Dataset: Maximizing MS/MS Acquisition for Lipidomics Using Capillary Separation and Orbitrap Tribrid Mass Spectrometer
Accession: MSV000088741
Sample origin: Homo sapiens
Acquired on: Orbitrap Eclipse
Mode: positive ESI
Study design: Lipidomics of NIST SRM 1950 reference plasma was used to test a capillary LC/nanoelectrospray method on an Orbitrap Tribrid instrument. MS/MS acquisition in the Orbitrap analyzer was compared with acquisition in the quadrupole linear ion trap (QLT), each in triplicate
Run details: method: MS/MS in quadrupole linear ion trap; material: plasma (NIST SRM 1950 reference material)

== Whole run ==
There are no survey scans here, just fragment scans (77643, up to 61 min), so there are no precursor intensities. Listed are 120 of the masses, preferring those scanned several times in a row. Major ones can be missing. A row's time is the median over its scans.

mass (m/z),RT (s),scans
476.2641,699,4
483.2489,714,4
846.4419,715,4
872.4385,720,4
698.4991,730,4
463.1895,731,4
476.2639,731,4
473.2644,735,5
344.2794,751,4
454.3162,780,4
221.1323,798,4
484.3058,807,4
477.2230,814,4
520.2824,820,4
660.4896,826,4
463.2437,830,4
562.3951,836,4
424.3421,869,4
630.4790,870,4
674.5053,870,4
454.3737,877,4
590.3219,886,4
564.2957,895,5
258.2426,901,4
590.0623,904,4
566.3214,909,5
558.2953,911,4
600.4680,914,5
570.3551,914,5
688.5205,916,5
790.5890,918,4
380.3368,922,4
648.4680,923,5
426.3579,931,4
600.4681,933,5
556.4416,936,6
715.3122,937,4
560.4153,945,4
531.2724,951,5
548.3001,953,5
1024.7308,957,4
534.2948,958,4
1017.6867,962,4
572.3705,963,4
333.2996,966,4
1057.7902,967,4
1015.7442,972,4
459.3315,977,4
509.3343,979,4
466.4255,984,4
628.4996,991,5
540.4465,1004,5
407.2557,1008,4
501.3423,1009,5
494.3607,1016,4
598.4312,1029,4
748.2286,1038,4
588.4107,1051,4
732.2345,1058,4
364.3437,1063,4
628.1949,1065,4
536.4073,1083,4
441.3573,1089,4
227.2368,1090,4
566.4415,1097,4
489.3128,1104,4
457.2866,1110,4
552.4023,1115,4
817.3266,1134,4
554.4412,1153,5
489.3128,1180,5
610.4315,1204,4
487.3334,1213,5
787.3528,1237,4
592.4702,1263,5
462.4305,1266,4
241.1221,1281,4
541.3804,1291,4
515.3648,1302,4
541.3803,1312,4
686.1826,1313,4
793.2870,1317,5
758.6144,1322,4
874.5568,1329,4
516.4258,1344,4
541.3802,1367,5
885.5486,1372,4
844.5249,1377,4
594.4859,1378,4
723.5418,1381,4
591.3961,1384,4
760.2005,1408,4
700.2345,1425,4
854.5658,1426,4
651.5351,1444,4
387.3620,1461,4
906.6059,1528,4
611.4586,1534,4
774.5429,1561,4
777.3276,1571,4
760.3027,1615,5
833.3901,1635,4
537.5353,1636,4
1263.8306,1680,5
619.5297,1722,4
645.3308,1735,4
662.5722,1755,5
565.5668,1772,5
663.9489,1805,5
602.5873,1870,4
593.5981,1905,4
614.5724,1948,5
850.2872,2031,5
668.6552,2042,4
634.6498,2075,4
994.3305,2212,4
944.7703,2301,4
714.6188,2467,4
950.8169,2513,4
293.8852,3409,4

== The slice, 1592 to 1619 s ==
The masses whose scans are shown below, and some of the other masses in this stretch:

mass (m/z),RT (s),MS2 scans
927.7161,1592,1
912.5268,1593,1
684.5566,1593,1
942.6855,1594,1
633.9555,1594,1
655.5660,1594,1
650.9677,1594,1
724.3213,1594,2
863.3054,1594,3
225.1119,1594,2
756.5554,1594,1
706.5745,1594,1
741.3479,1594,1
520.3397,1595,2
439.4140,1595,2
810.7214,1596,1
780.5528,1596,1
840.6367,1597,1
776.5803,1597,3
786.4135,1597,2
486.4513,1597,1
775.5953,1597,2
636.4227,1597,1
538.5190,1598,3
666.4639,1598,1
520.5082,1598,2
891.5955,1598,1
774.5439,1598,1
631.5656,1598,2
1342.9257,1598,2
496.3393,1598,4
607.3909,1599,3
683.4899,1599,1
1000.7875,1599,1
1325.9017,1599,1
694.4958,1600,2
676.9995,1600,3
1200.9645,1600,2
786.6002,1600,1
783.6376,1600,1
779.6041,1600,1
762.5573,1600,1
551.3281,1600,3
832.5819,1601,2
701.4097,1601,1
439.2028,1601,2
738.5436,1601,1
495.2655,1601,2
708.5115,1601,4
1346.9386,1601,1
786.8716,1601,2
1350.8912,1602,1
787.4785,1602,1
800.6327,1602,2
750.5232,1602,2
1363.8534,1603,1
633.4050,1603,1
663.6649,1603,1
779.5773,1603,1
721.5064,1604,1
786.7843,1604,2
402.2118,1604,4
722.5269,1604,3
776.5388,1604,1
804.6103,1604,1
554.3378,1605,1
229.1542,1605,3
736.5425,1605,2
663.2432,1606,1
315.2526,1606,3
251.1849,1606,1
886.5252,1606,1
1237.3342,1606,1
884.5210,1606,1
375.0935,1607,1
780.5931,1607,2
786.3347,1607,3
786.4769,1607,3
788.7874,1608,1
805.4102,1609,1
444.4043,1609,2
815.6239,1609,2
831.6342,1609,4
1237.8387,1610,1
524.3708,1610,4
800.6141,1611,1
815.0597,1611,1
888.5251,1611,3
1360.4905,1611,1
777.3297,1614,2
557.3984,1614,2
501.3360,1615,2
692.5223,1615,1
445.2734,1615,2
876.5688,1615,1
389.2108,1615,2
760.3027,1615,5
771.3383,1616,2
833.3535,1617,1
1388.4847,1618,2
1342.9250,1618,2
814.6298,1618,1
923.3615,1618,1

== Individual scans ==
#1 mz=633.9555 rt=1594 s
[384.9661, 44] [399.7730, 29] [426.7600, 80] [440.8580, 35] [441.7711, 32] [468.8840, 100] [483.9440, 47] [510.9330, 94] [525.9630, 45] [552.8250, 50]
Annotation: Reads as inorganic or metal-containing ion. Confidence 0.65.

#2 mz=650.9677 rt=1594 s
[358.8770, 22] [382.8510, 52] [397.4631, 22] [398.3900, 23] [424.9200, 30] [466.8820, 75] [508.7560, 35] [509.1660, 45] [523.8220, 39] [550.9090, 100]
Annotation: Reads as inorganic or metal-containing ion. Confidence 0.65.

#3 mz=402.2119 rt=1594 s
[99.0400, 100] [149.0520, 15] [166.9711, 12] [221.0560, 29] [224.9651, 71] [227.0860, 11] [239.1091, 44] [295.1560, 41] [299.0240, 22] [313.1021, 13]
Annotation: Reads as siloxane background ion. This scan alone may not settle the call. Confidence 0.93.

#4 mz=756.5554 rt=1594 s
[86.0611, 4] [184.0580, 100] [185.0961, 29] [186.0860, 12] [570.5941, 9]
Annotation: Tentative composition C42H79NO8P+. This scan alone may not settle the call.

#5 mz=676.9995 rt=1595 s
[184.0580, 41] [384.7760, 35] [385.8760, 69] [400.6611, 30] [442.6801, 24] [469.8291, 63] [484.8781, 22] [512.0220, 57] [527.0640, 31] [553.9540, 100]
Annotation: Reads as inorganic or metal-containing ion. Confidence 0.65.

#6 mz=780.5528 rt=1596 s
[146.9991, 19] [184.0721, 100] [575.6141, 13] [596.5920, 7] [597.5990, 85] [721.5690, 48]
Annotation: Level 3: PC 36:5 | C44H78NO8P | [M+H]+.
Annotated peaks: 184.0721 = C5H15NO4P+

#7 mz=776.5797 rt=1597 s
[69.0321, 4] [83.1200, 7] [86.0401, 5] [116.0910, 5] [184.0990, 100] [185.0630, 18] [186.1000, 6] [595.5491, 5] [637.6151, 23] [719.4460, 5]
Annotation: Tentative composition C42H83NO9P+. This scan alone may not settle the call. Some main peaks are unassigned, so the spectrum may be mixed.

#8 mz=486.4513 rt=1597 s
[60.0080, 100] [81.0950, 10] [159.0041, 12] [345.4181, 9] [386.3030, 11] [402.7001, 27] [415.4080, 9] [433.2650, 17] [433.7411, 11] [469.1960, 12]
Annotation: Tentative composition C29H60NO4+. Confidence 0.81.
Annotated peaks: 60.0080 = CH2NO2+

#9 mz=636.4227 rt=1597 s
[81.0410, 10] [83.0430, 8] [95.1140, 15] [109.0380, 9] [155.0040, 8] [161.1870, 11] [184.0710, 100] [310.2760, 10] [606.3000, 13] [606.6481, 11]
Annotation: Tentative composition C32H63NO9P+.

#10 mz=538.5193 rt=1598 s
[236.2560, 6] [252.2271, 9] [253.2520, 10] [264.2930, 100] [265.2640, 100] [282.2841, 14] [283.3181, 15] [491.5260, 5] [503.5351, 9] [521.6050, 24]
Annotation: Tentative composition C34H68NO3+. Some main peaks are unassigned, so the spectrum may be mixed.

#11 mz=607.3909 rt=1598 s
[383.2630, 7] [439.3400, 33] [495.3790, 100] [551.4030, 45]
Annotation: Tentative composition C38H56O4P+. This scan alone may not settle the call.

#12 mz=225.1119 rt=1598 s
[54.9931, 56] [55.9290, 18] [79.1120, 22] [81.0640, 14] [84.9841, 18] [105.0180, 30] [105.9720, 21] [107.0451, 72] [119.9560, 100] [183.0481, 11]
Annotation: Ion formula C12H17O4+; adduct and structure open. This scan alone may not settle the call. Some main peaks are unassigned, so the spectrum may be mixed.

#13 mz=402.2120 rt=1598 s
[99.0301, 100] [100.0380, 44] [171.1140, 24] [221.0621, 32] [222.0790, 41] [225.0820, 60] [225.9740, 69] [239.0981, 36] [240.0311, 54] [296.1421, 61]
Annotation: Reads as siloxane background ion. This scan alone may not settle the call. Confidence 0.93.

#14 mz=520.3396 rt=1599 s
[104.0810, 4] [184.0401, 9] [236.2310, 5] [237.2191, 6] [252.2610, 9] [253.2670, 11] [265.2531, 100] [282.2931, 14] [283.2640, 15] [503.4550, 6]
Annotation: Ion formula C26H51NO7P+; adduct and structure open. This scan alone may not settle the call.

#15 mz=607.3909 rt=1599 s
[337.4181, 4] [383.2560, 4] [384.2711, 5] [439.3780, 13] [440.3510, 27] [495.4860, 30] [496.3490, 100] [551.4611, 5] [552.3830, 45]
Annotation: Tentative composition C38H56O4P+. This scan alone may not settle the call.

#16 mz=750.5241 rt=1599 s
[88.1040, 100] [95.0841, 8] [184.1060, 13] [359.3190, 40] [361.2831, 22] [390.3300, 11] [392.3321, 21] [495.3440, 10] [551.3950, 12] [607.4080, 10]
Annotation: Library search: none. No confident formula.

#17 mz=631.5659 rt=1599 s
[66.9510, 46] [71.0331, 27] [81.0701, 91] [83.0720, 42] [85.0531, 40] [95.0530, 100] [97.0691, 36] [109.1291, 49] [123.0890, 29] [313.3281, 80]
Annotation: Tentative composition C41H75O4+. This scan alone may not settle the call. Some main peaks are unassigned, so the spectrum may be mixed.

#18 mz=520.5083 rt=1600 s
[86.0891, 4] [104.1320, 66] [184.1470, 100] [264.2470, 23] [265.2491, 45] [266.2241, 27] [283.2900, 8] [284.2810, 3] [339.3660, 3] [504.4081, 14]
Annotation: Ion formula C34H66NO2+; adduct and structure open. This scan alone may not settle the call.

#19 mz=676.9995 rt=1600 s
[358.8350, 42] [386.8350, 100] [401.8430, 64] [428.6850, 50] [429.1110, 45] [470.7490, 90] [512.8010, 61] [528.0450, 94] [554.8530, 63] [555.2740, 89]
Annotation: Reads as inorganic or metal-containing ion. Confidence 0.65.

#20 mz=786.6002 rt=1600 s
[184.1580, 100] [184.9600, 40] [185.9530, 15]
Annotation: Tentative composition C44H85NO8P+. Some main peaks are unassigned, so the spectrum may be mixed.

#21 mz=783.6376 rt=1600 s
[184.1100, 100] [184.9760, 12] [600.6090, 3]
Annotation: Tentatively the lipid SM 40:3;O2 (C45H87N2O6P, [M+H]+). Confidence 0.62.
Annotated peaks: 184.1100 = C6H19NO3P+

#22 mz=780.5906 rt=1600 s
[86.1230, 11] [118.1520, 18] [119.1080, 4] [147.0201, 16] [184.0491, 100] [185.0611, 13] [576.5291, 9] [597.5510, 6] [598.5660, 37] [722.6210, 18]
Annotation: Likely the lipid PE 40:3 (C45H84NO8P, [M+H-H2O]+). Confidence 0.74.
Annotated peaks: 147.0201 = C5H8O3P+

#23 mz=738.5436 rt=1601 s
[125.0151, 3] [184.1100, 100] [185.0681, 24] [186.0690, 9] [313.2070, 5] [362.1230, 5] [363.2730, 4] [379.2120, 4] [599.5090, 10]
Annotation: Tentative composition C42H77NO7P+.
Annotated peaks: 185.0681 = C8H11NO4+•; 184.1100 = C6H19NO3P+

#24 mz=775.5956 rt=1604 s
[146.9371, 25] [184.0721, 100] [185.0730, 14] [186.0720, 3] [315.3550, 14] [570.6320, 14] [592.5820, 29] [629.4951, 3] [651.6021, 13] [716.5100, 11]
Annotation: Ion C42H84N2O8P+, likely [M+NH4]+ of C42H80NO8P; structure open. Confidence 0.79.
Annotated peaks: 651.6021 = C40H79N2O4+; 184.0721 = C5H15NO4P+

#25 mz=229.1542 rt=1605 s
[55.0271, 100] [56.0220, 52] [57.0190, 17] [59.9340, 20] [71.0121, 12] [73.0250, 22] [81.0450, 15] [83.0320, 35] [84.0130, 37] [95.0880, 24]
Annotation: Tentative composition C11H21N2O3+. This scan alone may not settle the call. Some main peaks are unassigned, so the spectrum may be mixed.

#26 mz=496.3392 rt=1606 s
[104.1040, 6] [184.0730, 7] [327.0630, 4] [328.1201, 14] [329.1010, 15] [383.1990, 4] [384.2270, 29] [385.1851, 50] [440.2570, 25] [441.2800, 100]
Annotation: Ion formula C24H51NO7P+; adduct and structure open. This scan alone may not settle the call. Some main peaks are unassigned, so the spectrum may be mixed.

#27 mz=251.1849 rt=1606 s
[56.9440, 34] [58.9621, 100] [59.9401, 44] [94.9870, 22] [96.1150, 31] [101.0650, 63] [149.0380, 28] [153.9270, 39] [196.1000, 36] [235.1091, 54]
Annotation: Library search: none. No confident formula.

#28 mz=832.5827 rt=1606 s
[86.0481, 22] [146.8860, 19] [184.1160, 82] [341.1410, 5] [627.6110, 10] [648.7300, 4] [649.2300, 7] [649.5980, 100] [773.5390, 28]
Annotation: Ion formula C46H84NNaO8P+; adduct and structure open. This scan alone may not settle the call.

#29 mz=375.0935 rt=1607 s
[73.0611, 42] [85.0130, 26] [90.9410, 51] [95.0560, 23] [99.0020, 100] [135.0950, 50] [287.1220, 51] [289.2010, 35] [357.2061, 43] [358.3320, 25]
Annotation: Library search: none. No confident formula.

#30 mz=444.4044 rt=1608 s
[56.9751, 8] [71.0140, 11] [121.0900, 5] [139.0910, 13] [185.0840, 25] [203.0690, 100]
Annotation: Tentative composition C26H54NO4+. This scan alone may not settle the call.

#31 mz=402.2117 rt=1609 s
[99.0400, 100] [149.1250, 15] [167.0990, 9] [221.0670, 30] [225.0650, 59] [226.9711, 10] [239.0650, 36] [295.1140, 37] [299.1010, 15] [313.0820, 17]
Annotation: Reads as siloxane background ion. This scan alone may not settle the call. Confidence 0.93.

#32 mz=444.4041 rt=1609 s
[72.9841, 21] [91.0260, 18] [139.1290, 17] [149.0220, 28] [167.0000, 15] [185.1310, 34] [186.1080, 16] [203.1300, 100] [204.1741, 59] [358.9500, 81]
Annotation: Tentative composition C26H54NO4+.

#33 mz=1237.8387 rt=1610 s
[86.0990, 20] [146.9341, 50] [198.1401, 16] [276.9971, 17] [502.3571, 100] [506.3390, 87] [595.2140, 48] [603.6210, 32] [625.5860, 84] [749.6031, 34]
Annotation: Tentative composition C63H111N11NaO12+. The selected precursor is its M+1 isotope peak.

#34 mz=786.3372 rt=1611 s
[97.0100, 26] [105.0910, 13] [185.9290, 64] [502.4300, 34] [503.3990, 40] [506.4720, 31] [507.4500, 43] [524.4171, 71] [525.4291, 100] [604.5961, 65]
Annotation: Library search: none. No confident formula.

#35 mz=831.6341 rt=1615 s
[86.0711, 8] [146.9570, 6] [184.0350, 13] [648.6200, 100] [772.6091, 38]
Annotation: Ion C47H89N2NaO6P+, likely [M+Na]+ of C47H89N2O6P; structure open. This scan alone may not settle the call. Confidence 0.89.
Annotated peaks: 772.6091 = C46H86NaO5P+•

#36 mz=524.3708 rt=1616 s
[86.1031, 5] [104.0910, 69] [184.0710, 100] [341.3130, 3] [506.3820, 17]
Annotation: Ion formula C26H55NO7P+; adduct and structure open.

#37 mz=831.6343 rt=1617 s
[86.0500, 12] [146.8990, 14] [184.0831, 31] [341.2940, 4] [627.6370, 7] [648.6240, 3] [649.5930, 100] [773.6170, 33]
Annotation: Ion formula C47H89N2NaO6P+; adduct and structure open. This scan alone may not settle the call.

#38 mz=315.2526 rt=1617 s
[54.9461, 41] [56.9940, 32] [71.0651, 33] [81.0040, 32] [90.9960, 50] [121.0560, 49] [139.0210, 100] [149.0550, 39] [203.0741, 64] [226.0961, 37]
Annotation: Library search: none. No confident formula.

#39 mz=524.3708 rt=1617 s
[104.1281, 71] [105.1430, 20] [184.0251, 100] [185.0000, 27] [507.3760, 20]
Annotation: Ion formula C26H55NO7P+; adduct and structure open. This scan alone may not settle the call.

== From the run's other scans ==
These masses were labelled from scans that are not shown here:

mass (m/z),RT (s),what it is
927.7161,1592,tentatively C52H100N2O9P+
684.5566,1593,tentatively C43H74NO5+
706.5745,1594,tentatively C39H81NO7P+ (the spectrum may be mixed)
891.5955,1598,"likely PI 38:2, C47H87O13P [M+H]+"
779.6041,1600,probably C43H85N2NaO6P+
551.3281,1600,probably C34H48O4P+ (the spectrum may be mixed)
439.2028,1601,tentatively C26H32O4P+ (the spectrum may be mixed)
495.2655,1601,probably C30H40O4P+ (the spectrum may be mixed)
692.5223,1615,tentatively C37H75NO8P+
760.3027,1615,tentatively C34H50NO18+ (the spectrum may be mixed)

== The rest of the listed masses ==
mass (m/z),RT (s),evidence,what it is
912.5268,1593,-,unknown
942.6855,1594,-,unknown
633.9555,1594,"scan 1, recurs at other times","probably an inorganic or metal-containing ion (perhaps background, or a peak's tail)"
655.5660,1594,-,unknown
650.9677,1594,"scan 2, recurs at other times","probably an inorganic or metal-containing ion (perhaps background, or a peak's tail)"
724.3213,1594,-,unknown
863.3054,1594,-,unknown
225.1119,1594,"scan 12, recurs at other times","probably C12H17O4+ (the spectrum may be mixed) (perhaps background, or a peak's tail)"
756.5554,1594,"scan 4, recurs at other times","tentatively C42H79NO8P+ (perhaps background, or a peak's tail)"
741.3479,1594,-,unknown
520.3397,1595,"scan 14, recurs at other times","probably C26H51NO7P+ (perhaps background, or a peak's tail)"
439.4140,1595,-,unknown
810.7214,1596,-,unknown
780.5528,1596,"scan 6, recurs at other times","PC 36:5, C44H78NO8P [M+H]+ (perhaps background, or a peak's tail)"
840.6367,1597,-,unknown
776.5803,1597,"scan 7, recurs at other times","tentatively C42H83NO9P+ (the spectrum may be mixed) (perhaps background, or a peak's tail)"
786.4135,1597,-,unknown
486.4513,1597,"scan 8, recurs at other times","tentatively C29H60NO4+ (perhaps background, or a peak's tail)"
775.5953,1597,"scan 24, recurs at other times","probably C42H80NO8P [M+NH4]+ (perhaps background, or a peak's tail)"
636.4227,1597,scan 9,tentatively C32H63NO9P+
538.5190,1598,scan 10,tentatively C34H68NO3+ (the spectrum may be mixed)
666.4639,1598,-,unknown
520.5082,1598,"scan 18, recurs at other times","probably C34H66NO2+ (perhaps background, or a peak's tail)"
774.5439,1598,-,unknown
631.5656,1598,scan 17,tentatively C41H75O4+ (the spectrum may be mixed)
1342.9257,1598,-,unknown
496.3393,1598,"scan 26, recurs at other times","probably C24H51NO7P+ (the spectrum may be mixed) (perhaps background, or a peak's tail)"
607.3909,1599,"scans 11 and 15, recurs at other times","tentatively C38H56O4P+ (perhaps background, or a peak's tail)"
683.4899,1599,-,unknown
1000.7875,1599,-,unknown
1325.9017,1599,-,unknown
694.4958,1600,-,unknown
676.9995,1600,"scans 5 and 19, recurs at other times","probably an inorganic or metal-containing ion (perhaps background, or a peak's tail)"
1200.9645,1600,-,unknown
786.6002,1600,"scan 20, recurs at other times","tentatively C44H85NO8P+ (the spectrum may be mixed) (perhaps background, or a peak's tail)"
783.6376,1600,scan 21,"tentatively SM 40:3;O2, C45H87N2O6P [M+H]+"
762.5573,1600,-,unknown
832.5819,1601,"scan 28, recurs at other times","probably C46H84NNaO8P+ (perhaps background, or a peak's tail)"
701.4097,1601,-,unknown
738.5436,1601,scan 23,tentatively C42H77NO7P+
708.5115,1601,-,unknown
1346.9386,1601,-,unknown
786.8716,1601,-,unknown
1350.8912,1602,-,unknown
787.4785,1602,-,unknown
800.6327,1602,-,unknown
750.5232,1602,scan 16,unknown
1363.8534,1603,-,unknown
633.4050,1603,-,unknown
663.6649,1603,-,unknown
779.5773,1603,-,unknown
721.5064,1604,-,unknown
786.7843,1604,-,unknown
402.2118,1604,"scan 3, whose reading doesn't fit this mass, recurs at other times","unknown (perhaps background, or a peak's tail)"
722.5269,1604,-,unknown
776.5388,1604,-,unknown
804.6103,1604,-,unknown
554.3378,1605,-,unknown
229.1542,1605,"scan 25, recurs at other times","tentatively C11H21N2O3+ (the spectrum may be mixed) (perhaps background, or a peak's tail)"
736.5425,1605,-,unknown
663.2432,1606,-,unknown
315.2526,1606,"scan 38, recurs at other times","unknown (perhaps background, or a peak's tail)"
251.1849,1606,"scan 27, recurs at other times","unknown (perhaps background, or a peak's tail)"
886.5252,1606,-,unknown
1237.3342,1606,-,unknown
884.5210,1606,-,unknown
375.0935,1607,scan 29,unknown
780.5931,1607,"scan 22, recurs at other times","likely PE 40:3, C45H84NO8P [M+H-H2O]+ (perhaps background, or a peak's tail)"
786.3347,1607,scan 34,unknown
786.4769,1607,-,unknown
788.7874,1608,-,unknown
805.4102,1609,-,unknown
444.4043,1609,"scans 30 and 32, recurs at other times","tentatively C26H54NO4+ (perhaps background, or a peak's tail)"
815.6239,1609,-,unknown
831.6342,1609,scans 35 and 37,probably C47H89N2O6P [M+Na]+
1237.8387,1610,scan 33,perhaps an isotope peak of C63H111N11NaO12+
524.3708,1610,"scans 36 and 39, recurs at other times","probably C26H55NO7P+ (perhaps background, or a peak's tail)"
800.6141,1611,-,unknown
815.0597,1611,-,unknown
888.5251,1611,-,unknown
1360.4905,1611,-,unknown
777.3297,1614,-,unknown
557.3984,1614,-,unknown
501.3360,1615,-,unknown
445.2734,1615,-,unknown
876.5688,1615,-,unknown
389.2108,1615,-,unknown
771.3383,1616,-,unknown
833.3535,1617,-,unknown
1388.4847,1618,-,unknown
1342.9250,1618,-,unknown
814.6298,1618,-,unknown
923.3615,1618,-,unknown